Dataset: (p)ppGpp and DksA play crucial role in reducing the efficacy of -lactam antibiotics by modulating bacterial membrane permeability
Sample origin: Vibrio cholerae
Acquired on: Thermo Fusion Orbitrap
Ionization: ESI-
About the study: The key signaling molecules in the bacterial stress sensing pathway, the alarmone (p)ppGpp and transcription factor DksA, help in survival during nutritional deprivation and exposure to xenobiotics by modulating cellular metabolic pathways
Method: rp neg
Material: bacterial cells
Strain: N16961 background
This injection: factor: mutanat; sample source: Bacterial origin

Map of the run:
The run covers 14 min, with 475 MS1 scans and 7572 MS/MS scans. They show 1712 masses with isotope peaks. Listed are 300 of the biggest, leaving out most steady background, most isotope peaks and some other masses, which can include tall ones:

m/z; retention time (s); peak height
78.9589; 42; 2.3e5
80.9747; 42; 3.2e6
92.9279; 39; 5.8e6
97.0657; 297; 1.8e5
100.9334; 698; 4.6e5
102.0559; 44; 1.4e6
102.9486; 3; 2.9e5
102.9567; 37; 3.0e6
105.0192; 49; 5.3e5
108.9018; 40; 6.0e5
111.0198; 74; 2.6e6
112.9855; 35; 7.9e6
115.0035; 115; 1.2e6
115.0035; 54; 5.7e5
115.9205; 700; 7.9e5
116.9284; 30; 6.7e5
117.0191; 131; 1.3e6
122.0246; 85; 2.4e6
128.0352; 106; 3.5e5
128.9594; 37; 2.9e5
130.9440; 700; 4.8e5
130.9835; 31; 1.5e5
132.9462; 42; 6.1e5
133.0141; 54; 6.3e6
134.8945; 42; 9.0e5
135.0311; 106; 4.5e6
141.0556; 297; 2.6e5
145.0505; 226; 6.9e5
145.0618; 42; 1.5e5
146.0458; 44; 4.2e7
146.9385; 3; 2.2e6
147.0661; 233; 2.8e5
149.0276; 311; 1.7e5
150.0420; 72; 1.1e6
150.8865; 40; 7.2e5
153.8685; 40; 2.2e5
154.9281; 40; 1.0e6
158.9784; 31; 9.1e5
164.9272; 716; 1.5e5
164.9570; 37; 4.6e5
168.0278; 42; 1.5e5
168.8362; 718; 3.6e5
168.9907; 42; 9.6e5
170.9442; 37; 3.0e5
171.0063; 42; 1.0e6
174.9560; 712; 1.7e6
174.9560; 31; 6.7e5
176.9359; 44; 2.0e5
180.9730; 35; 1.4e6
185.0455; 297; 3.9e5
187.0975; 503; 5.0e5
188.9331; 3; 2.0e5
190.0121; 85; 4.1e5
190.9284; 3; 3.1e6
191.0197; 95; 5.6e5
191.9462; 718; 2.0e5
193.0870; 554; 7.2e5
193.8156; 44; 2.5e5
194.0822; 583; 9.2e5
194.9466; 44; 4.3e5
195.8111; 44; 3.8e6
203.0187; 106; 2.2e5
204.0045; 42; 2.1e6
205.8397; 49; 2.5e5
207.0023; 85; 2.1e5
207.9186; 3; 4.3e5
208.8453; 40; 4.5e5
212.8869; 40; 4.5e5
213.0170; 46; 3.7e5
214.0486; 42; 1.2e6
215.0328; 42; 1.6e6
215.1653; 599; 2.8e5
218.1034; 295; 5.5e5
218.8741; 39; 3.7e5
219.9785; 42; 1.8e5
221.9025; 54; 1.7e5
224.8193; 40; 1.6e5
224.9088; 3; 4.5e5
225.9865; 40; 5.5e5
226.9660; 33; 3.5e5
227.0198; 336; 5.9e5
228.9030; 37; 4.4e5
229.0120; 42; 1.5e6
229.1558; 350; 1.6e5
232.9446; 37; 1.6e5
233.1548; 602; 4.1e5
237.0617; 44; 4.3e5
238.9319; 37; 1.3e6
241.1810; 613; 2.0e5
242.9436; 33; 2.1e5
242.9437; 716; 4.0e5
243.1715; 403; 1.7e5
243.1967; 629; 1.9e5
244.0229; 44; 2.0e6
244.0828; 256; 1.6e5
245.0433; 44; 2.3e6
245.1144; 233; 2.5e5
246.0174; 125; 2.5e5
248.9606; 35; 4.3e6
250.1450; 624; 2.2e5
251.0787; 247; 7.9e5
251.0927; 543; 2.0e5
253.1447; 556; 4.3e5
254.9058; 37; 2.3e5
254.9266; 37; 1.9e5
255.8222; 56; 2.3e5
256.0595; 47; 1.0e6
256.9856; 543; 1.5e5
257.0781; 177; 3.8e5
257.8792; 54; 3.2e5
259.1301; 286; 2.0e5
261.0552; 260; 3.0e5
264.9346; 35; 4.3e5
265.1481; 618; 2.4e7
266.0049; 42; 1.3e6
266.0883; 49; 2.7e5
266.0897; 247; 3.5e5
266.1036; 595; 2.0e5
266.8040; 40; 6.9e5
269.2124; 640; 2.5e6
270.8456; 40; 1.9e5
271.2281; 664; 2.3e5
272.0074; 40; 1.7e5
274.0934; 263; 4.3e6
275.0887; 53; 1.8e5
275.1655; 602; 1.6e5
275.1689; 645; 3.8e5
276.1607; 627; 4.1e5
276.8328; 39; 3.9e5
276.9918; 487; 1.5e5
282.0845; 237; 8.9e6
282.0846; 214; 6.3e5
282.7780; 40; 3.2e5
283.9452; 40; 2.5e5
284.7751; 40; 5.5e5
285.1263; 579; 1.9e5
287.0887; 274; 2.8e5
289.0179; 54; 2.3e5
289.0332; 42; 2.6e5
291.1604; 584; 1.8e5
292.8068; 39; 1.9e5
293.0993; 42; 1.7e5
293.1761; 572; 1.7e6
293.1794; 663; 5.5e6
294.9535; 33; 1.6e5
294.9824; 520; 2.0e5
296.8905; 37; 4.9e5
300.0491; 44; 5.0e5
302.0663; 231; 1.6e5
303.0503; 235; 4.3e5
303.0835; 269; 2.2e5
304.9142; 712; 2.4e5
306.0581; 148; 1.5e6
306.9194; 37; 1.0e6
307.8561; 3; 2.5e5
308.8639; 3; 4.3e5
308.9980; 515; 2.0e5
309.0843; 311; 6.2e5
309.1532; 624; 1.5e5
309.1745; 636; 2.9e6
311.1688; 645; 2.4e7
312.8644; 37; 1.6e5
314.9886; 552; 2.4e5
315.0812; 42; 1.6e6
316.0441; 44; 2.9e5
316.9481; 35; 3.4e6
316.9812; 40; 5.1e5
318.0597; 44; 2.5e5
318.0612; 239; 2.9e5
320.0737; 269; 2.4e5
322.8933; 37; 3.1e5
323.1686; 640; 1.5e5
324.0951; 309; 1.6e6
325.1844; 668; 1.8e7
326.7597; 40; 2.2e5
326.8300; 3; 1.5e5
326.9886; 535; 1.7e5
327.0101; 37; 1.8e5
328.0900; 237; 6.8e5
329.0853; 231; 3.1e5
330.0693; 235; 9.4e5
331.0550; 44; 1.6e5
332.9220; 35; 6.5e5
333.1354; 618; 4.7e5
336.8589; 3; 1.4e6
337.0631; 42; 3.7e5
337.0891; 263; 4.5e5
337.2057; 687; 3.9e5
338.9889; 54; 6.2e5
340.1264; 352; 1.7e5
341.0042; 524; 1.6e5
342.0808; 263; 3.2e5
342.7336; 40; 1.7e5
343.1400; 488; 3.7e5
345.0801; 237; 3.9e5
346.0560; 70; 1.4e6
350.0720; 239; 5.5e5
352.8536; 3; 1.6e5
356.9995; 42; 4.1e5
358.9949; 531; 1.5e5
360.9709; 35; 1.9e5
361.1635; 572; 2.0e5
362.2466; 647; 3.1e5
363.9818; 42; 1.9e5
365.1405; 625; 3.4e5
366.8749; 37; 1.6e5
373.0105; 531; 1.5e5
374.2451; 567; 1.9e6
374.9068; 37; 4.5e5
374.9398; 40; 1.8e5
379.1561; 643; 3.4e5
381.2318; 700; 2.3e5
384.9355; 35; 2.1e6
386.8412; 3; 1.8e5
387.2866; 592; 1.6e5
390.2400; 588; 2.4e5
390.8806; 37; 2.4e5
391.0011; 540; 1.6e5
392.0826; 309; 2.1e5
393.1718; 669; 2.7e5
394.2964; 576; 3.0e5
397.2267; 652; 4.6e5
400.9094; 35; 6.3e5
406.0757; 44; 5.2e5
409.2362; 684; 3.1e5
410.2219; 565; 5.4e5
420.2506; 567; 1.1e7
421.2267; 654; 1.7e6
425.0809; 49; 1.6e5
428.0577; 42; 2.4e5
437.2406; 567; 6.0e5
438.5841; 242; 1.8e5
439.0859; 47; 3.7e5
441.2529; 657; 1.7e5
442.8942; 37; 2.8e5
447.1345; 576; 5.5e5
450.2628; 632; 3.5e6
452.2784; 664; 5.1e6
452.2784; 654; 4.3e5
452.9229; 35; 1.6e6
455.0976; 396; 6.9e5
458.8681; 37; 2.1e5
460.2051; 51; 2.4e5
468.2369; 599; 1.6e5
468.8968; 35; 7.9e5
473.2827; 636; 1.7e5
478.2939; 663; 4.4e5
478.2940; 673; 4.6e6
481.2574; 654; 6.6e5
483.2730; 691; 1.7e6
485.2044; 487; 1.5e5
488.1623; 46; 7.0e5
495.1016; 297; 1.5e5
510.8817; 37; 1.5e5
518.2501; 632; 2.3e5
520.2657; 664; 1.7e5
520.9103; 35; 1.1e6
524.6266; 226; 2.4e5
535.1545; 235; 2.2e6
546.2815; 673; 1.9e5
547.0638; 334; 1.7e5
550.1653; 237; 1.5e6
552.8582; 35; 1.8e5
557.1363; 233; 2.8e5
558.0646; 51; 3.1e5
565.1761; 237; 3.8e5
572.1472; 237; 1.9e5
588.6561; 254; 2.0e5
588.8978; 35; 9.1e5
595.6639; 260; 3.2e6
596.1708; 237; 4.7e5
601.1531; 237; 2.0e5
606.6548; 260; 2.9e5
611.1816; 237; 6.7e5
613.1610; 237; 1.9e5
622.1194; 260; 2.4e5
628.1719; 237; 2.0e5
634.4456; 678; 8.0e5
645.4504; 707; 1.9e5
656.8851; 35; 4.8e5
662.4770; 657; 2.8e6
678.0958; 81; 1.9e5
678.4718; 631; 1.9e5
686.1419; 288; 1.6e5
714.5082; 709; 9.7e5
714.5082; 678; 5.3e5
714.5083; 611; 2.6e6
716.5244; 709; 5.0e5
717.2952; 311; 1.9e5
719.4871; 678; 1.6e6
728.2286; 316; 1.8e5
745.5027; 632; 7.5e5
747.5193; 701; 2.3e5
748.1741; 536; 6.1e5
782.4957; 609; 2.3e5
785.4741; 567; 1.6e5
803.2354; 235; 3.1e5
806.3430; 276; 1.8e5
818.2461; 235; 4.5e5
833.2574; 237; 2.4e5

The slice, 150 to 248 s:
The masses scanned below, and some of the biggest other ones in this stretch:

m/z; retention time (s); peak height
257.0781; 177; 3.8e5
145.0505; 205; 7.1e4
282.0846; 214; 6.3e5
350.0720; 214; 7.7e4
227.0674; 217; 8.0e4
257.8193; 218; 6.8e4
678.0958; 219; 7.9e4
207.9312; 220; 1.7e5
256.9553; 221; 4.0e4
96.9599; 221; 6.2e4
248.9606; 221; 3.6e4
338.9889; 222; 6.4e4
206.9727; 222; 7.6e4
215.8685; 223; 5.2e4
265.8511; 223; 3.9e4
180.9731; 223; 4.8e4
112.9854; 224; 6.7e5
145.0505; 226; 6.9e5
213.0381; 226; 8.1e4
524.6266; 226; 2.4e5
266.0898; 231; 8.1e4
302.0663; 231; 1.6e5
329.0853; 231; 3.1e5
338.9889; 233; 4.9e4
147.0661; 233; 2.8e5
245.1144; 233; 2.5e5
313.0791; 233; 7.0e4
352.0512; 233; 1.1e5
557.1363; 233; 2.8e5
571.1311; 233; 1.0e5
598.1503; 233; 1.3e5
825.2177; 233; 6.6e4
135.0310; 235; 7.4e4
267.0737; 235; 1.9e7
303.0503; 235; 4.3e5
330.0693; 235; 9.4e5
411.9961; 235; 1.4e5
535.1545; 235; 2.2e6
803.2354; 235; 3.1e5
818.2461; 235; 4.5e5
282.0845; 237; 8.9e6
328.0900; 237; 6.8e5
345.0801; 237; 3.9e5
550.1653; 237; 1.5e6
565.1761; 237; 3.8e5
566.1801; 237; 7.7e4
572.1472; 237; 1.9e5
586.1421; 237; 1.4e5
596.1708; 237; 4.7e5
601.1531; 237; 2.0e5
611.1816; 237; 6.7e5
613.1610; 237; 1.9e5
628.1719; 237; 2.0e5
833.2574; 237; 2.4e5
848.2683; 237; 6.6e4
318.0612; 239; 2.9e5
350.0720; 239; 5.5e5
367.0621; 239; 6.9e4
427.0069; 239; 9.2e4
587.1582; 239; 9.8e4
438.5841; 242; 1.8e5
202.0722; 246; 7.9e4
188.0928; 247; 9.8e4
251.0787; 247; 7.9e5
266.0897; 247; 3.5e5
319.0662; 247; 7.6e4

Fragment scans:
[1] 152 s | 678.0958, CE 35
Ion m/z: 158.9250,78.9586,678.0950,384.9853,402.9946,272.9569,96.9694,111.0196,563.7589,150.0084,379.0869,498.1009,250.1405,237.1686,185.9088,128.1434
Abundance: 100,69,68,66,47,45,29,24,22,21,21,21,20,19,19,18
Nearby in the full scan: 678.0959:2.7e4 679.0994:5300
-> Composition C20H30N3O19P2-; not identified further. Likely class: Pyrimidine nucleotides.
Peak formulas, by exact mass:
  78.9586: O3P-
  96.9694: H2O4P-
  111.0196: C4H3N2O2-
  128.1434: C8H18N-
  250.1405: C9H20N3O5-
  498.1009: C17H25NO14P-
  678.0950: C20H30N3O19P2- (precursor)

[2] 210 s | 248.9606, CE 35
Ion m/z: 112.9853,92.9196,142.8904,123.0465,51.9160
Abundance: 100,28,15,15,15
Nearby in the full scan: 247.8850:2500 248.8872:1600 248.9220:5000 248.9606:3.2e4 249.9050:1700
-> Likely inorganic or metal-containing ion.

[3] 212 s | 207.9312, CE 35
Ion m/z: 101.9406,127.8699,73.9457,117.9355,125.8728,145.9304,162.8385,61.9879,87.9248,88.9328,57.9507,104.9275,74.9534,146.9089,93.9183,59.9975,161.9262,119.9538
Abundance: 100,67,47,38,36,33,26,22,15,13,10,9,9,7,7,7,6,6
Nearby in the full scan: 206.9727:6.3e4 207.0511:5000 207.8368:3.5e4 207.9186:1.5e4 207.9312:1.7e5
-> Likely inorganic or metal-containing ion.

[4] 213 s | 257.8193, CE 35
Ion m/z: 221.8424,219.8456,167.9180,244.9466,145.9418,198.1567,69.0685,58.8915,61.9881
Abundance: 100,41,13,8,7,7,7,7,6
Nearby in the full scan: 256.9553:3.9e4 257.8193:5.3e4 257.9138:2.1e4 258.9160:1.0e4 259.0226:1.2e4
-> Likely inorganic or metal-containing ion.

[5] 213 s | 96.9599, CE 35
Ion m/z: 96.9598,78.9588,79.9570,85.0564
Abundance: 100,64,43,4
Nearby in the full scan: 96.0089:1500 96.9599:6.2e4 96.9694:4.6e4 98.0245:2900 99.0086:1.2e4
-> Likely inorganic or metal-containing ion. This scan alone may not settle the call.

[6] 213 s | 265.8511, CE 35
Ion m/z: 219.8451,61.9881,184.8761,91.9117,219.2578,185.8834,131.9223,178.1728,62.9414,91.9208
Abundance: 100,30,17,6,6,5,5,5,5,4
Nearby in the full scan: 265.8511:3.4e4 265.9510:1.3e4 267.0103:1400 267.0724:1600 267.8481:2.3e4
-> Likely inorganic or metal-containing ion.

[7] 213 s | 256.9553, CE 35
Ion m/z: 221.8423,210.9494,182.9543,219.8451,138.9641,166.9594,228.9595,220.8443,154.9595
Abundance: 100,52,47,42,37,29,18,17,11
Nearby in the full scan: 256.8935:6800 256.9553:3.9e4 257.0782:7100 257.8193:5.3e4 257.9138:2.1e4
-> Likely inorganic or metal-containing ion.

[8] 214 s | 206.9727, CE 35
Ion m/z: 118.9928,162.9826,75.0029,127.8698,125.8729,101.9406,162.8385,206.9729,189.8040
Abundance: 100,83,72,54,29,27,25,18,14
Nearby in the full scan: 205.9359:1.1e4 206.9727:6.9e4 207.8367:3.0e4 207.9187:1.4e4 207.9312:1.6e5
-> Likely inorganic or metal-containing ion.

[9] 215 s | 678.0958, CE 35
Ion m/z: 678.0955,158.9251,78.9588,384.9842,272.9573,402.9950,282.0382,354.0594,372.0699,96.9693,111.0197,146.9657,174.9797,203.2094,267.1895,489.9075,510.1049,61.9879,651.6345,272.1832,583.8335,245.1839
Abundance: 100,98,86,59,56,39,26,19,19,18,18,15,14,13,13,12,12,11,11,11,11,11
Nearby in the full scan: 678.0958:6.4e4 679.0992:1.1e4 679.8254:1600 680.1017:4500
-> Composition C20H30N3O19P2-; not identified further. Likely class: Pyrimidine nucleotides.
Peak formulas, by exact mass:
  78.9588: O3P-
  96.9693: H2O4P-
  111.0197: C4H3N2O2-
  174.9797: C5H4O5P-
  282.0382: C8H13NO8P-
  354.0594: C11H17NO10P-
  372.0699: C11H19NO11P-
  678.0955: C20H30N3O19P2- (precursor)

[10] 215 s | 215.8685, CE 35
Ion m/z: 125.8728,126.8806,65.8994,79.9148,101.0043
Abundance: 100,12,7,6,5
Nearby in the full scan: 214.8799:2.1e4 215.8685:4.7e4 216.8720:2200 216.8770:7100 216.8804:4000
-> Likely inorganic or metal-containing ion.

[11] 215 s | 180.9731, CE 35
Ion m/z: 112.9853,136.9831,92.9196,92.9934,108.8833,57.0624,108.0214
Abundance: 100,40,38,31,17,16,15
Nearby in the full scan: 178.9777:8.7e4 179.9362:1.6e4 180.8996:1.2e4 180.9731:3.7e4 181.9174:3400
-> Likely inorganic or metal-containing ion.

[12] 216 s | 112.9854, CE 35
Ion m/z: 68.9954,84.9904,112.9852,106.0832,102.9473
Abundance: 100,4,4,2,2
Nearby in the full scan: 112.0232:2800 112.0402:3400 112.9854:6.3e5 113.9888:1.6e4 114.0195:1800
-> Likely Trifluoroacetic acid, O=C(O)C(F)(F)F (C2HF3O2, [M-H]-). This scan alone may not settle the call.
Peak formulas, by exact mass:
  68.9954: CF3- (CO2 lost)
  84.9904: CF3O- (CO lost)
  112.9852: C2F3O2- (precursor)
Ranked candidates for C2HF3O2 [M-H]-:
  Trifluoroacetic acid, O=C(O)C(F)(F)F: 76%
  not listed: 24%

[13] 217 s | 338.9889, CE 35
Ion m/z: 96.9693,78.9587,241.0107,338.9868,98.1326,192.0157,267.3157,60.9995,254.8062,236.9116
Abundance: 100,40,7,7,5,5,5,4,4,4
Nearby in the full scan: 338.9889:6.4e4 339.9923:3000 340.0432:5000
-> C6H13O12P2-; most likely C6H14O12P2 as [M-H]-. No structure assigned. Likely class: Organooxygen compounds.
Peak formulas, by exact mass:
  78.9587: O3P-
  96.9693: H2O4P-
  241.0107: C6H10O8P- (H3PO4 lost)
  338.9868: C6H13O12P2- (precursor)

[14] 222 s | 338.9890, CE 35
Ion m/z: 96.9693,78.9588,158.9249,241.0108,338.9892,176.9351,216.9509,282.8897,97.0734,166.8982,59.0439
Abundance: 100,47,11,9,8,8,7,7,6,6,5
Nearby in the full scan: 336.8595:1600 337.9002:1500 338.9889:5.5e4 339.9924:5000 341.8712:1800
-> C6H13O12P2-; most likely C6H14O12P2 as [M-H]-. No structure assigned. Likely class: Organooxygen compounds.
Peak formulas, by exact mass:
  78.9588: O3P-
  96.9693: H2O4P-
  241.0108: C6H10O8P- (H3PO4 lost)
  338.9892: C6H13O12P2- (precursor)

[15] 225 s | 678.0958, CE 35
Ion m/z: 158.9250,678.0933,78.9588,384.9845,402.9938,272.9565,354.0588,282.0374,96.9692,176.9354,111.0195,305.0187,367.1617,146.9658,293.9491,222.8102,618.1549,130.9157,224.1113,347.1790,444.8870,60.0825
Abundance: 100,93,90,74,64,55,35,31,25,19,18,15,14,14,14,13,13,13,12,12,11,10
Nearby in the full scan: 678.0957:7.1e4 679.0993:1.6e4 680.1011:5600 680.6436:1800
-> Composition C20H30N3O19P2-; not identified further. Likely class: Pyrimidine nucleotides.
Peak formulas, by exact mass:
  60.0825: C3H10N-
  78.9588: O3P-
  96.9692: H2O4P-
  111.0195: C4H3N2O2-
  272.9565: C5H7O9P2-
  282.0374: C8H13NO8P-
  305.0187: C7H15O9P2-
  354.0588: C11H17NO10P-
  678.0933: C20H30N3O19P2- (precursor)

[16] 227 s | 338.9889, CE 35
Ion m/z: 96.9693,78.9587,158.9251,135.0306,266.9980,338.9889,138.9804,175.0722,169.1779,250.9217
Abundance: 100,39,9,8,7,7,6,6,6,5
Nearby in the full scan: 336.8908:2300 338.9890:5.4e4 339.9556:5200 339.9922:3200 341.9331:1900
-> C6H13O12P2-; most likely C6H14O12P2 as [M-H]-. No structure assigned. Likely class: Organooxygen compounds.
Peak formulas, by exact mass:
  78.9587: O3P-
  96.9693: H2O4P-
  135.0306: C4H7O5-
  138.9804: C2H4O5P-
  338.9889: C6H13O12P2- (precursor)

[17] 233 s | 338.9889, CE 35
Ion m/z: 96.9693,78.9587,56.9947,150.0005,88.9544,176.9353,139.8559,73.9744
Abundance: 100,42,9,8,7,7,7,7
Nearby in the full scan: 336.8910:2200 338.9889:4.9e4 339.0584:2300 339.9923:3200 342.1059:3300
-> C6H13O12P2-; most likely C6H14O12P2 as [M-H]-. No structure assigned. Likely class: Organooxygen compounds.
Peak formulas, by exact mass:
  78.9587: O3P-
  96.9693: H2O4P-

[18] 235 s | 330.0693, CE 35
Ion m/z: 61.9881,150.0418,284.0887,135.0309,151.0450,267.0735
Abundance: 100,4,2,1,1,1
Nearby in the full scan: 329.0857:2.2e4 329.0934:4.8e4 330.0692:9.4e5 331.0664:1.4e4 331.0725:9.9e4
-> The ion is best explained as C10H12N5O8-.

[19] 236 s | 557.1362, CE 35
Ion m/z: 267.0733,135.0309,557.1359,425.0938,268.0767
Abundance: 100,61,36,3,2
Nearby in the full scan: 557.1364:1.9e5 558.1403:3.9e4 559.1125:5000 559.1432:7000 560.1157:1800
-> Composition C20H22N8NaO10-; not identified further. Another ion of the same compound would help confirm this.
Peak formulas, by exact mass:
  135.0309: C5H3N4O-
  267.0733: C10H11N4O5-
  557.1359: C20H22N8NaO10- (precursor)

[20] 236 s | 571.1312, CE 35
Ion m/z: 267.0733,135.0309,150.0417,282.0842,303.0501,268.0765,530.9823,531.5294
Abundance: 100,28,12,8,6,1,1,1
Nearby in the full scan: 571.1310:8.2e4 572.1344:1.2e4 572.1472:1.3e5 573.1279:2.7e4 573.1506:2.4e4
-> Composition C20H24ClN8O10-; not identified further. Another ion of the same compound would help confirm this.
Peak formulas, by exact mass:
  135.0309: C5H3N4O-
  150.0417: C5H4N5O-
  267.0733: C10H11N4O5-
  282.0842: C10H12N5O5-

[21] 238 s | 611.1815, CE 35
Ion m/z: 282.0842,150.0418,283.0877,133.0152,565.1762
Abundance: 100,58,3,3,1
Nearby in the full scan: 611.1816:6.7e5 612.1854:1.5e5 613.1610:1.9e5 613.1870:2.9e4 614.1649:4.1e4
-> Composition C21H27N10O12-; not identified further. Another ion of the same compound would help confirm this.
Peak formulas, by exact mass:
  150.0418: C5H4N5O-
  282.0842: C10H12N5O5-

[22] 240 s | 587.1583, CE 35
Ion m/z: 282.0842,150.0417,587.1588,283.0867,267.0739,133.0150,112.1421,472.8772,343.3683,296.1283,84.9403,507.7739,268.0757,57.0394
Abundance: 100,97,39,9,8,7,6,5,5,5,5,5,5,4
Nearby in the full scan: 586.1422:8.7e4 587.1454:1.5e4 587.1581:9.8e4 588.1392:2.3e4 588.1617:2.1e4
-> Composition C20H24N10NaO10-; not identified further. Another ion of the same compound would help confirm this.
Peak formulas, by exact mass:
  150.0417: C5H4N5O-
  282.0842: C10H12N5O5-
  587.1588: C20H24N10NaO10- (precursor)

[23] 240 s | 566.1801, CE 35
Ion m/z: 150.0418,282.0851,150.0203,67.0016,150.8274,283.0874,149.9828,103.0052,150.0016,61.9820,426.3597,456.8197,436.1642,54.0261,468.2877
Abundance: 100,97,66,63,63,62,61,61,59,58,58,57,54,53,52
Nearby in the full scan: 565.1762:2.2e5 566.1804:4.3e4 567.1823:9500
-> Composition C20H25N10O10-; not identified further. What was isolated is the M+1 isotope of that ion.

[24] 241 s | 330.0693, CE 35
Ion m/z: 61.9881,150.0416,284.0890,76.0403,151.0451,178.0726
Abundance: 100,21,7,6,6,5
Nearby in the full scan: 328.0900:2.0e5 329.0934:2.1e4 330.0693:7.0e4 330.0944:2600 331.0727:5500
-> Precursor ion composition C10H12N5O8-; no structure assigned.
Peak formulas, by exact mass:
  76.0403: C2H6NO2-
  150.0416: C5H4N5O-

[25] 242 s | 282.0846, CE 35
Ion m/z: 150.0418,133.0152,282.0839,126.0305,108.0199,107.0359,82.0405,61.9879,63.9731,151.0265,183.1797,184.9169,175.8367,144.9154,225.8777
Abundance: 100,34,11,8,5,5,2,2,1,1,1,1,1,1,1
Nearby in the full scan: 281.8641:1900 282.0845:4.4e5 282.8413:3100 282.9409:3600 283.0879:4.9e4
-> Neutral formula C10H13N5O5 ([M-H]-); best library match Guanosine, SMILES Nc1nc(=O)c2ncn(C3OC(CO)C(O)C3O)c2[nH]1. Compound class: Nucleosides, nucleotides, and analogues > Purine nucleosides.
Peak formulas, by exact mass:
  82.0405: C3H4N3-
  107.0359: C4H3N4-
  108.0199: C4H2N3O-
  126.0305: C4H4N3O2-
  150.0418: C5H4N5O-
  282.0839: C10H12N5O5- (precursor)

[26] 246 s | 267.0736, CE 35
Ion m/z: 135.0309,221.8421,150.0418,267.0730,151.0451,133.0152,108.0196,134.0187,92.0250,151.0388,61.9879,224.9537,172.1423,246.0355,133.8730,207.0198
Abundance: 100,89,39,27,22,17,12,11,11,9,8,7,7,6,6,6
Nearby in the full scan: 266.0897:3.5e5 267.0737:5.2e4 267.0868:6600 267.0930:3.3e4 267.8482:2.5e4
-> [M-H]- of C10H12N4O5; best candidate, uncertain: Inosine, O=c1nc[nH]c2c1ncn2C1OC(CO)C(O)C1O.

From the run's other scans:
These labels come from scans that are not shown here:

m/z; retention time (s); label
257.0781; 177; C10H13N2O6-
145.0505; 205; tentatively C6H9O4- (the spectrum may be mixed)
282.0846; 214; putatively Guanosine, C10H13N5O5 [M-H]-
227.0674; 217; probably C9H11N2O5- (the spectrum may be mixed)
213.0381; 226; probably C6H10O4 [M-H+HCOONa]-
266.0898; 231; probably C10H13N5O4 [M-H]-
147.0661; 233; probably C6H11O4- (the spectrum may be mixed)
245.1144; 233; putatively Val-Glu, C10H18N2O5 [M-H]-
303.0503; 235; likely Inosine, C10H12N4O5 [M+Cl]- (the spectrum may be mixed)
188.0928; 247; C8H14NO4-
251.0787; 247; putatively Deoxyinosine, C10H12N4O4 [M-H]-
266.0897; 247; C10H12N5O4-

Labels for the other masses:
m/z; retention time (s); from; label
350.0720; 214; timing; probably [M-H+HCOONa]- of the molecule that gives 282.0846 (putatively Guanosine)
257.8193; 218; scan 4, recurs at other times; probably an inorganic or metal-containing ion (perhaps background, or a peak's tail)
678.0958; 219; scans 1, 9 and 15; C20H30N3O19P2-
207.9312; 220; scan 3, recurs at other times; probably an inorganic or metal-containing ion (perhaps background, or a peak's tail)
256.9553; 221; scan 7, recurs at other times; probably an inorganic or metal-containing ion (perhaps background, or a peak's tail)
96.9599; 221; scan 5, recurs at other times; probably an inorganic or metal-containing ion (perhaps background, or a peak's tail)
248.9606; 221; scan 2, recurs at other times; probably an inorganic or metal-containing ion (perhaps background, or a peak's tail)
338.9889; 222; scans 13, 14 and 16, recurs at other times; probably C6H14O12P2 [M-H]- (perhaps background, or a peak's tail)
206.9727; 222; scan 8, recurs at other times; probably an inorganic or metal-containing ion (perhaps background, or a peak's tail)
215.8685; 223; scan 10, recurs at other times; probably an inorganic or metal-containing ion (perhaps background, or a peak's tail)
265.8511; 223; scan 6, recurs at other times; probably an inorganic or metal-containing ion (perhaps background, or a peak's tail)
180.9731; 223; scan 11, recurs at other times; probably an inorganic or metal-containing ion (perhaps background, or a peak's tail)
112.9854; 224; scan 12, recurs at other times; likely Trifluoroacetic acid, C2HF3O2 [M-H]-, usually a lab contaminant (perhaps background, or a peak's tail)
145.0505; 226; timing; probably [M-H]- of the molecule that gives 213.0381 (C6H10O4)
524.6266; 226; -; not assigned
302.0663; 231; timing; probably [M+Cl]- of the molecule that gives 266.0898 (C10H13N5O4)
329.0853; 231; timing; probably [M+NO3]- of the molecule that gives 266.0898 (C10H13N5O4)
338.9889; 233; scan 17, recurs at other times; probably C6H14O12P2 [M-H]- (perhaps background, or a peak's tail)
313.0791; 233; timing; probably [M+HCOO]- of the molecule that gives 303.0503 (likely Inosine)
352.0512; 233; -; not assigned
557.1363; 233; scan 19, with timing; probably [M+Na-2H]- of the molecule that gives 571.1311 (C20H24N8O10)
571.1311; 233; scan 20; probably C20H24ClN8O10-, which with 598.1503 and 557.1363 fits [M+Cl]- of C20H24N8O10
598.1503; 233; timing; probably [M+NO3]- of the molecule that gives 571.1311 (C20H24N8O10)
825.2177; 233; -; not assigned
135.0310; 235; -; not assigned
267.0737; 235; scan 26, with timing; probably [M-H]- of the molecule that gives 303.0503 (likely Inosine)
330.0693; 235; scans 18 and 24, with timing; probably [M+NO3]- of the molecule that gives 303.0503 (likely Inosine)
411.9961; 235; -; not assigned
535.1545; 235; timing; probably [2M-H]- of the molecule that gives 303.0503 (likely Inosine)
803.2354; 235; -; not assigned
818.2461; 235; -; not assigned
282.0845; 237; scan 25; putatively Guanosine, C10H13N5O5 [M-H]-
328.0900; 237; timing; probably [M+HCOO]- of the molecule that gives 282.0845 (putatively Guanosine)
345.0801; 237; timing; probably [M+NO3]- of the molecule that gives 282.0845 (putatively Guanosine)
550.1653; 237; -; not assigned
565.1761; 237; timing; probably [2M-H]- of the molecule that gives 282.0845 (putatively Guanosine)
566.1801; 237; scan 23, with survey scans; probably an isotope peak of 565.1761
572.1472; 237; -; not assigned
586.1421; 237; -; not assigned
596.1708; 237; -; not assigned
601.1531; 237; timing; probably [M+Cl]- of the molecule that gives 611.1816 (C20H26N10O10)
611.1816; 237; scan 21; probably C21H27N10O12-, which with 601.1531 and 628.1719 fits [M+HCOO]- of C20H26N10O10
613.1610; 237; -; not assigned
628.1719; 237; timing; probably [M+NO3]- of the molecule that gives 611.1816 (C20H26N10O10)
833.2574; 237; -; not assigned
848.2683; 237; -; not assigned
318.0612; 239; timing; probably [M+Cl]- of the molecule that gives 282.0845 (putatively Guanosine)
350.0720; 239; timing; probably [M-H+HCOONa]- of the molecule that gives 282.0845 (putatively Guanosine)
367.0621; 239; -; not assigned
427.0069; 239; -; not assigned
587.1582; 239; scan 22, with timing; probably [2M+Na-2H]- of the molecule that gives 282.0845 (putatively Guanosine)
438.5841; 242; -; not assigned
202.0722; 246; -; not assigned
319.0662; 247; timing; probably [M-H+HCOONa]- of the molecule that gives 251.0787 (putatively Deoxyinosine)

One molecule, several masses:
- At 214 s, 2 masses probably come from one molecule, putatively Guanosine (C10H13N5O5): 282.0846 [M-H]- and 350.0720 [M-H+HCOONa]-.
- At 226 s, 2 masses probably come from one molecule, C6H10O4: 213.0381 [M-H+HCOONa]- and 145.0505 [M-H]-.
- At 231 s, 3 masses probably come from one molecule, C10H13N5O4: 266.0898 [M-H]-, 302.0663 [M+Cl]- and 329.0853 [M+NO3]-.
- At 233 s, 3 masses probably come from one molecule, C20H24N8O10: 571.1311 [M+Cl]-, 598.1503 [M+NO3]- and 557.1363 [M+Na-2H]-.
- At 235 s, 5 masses probably come from one molecule, likely Inosine (C10H12N4O5): 303.0503 [M+Cl]-, 267.0737 [M-H]-, 313.0791 [M+HCOO]-, 330.0693 [M+NO3]- and 535.1545 [2M-H]-.
- At 237 s, 7 masses probably come from one molecule, putatively Guanosine (C10H13N5O5): 282.0845 [M-H]-, 328.0900 [M+HCOO]-, 318.0612 [M+Cl]-, 345.0801 [M+NO3]-, 350.0720 [M-H+HCOONa]-, 565.1761 [2M-H]- and 587.1582 [2M+Na-2H]-.
- At 237 s, 3 masses probably come from one molecule, C20H26N10O10: 611.1816 [M+HCOO]-, 601.1531 [M+Cl]- and 628.1719 [M+NO3]-.
- At 247 s, 2 masses probably come from one molecule, putatively Deoxyinosine (C10H12N4O4): 251.0787 [M-H]- and 319.0662 [M-H+HCOONa]-.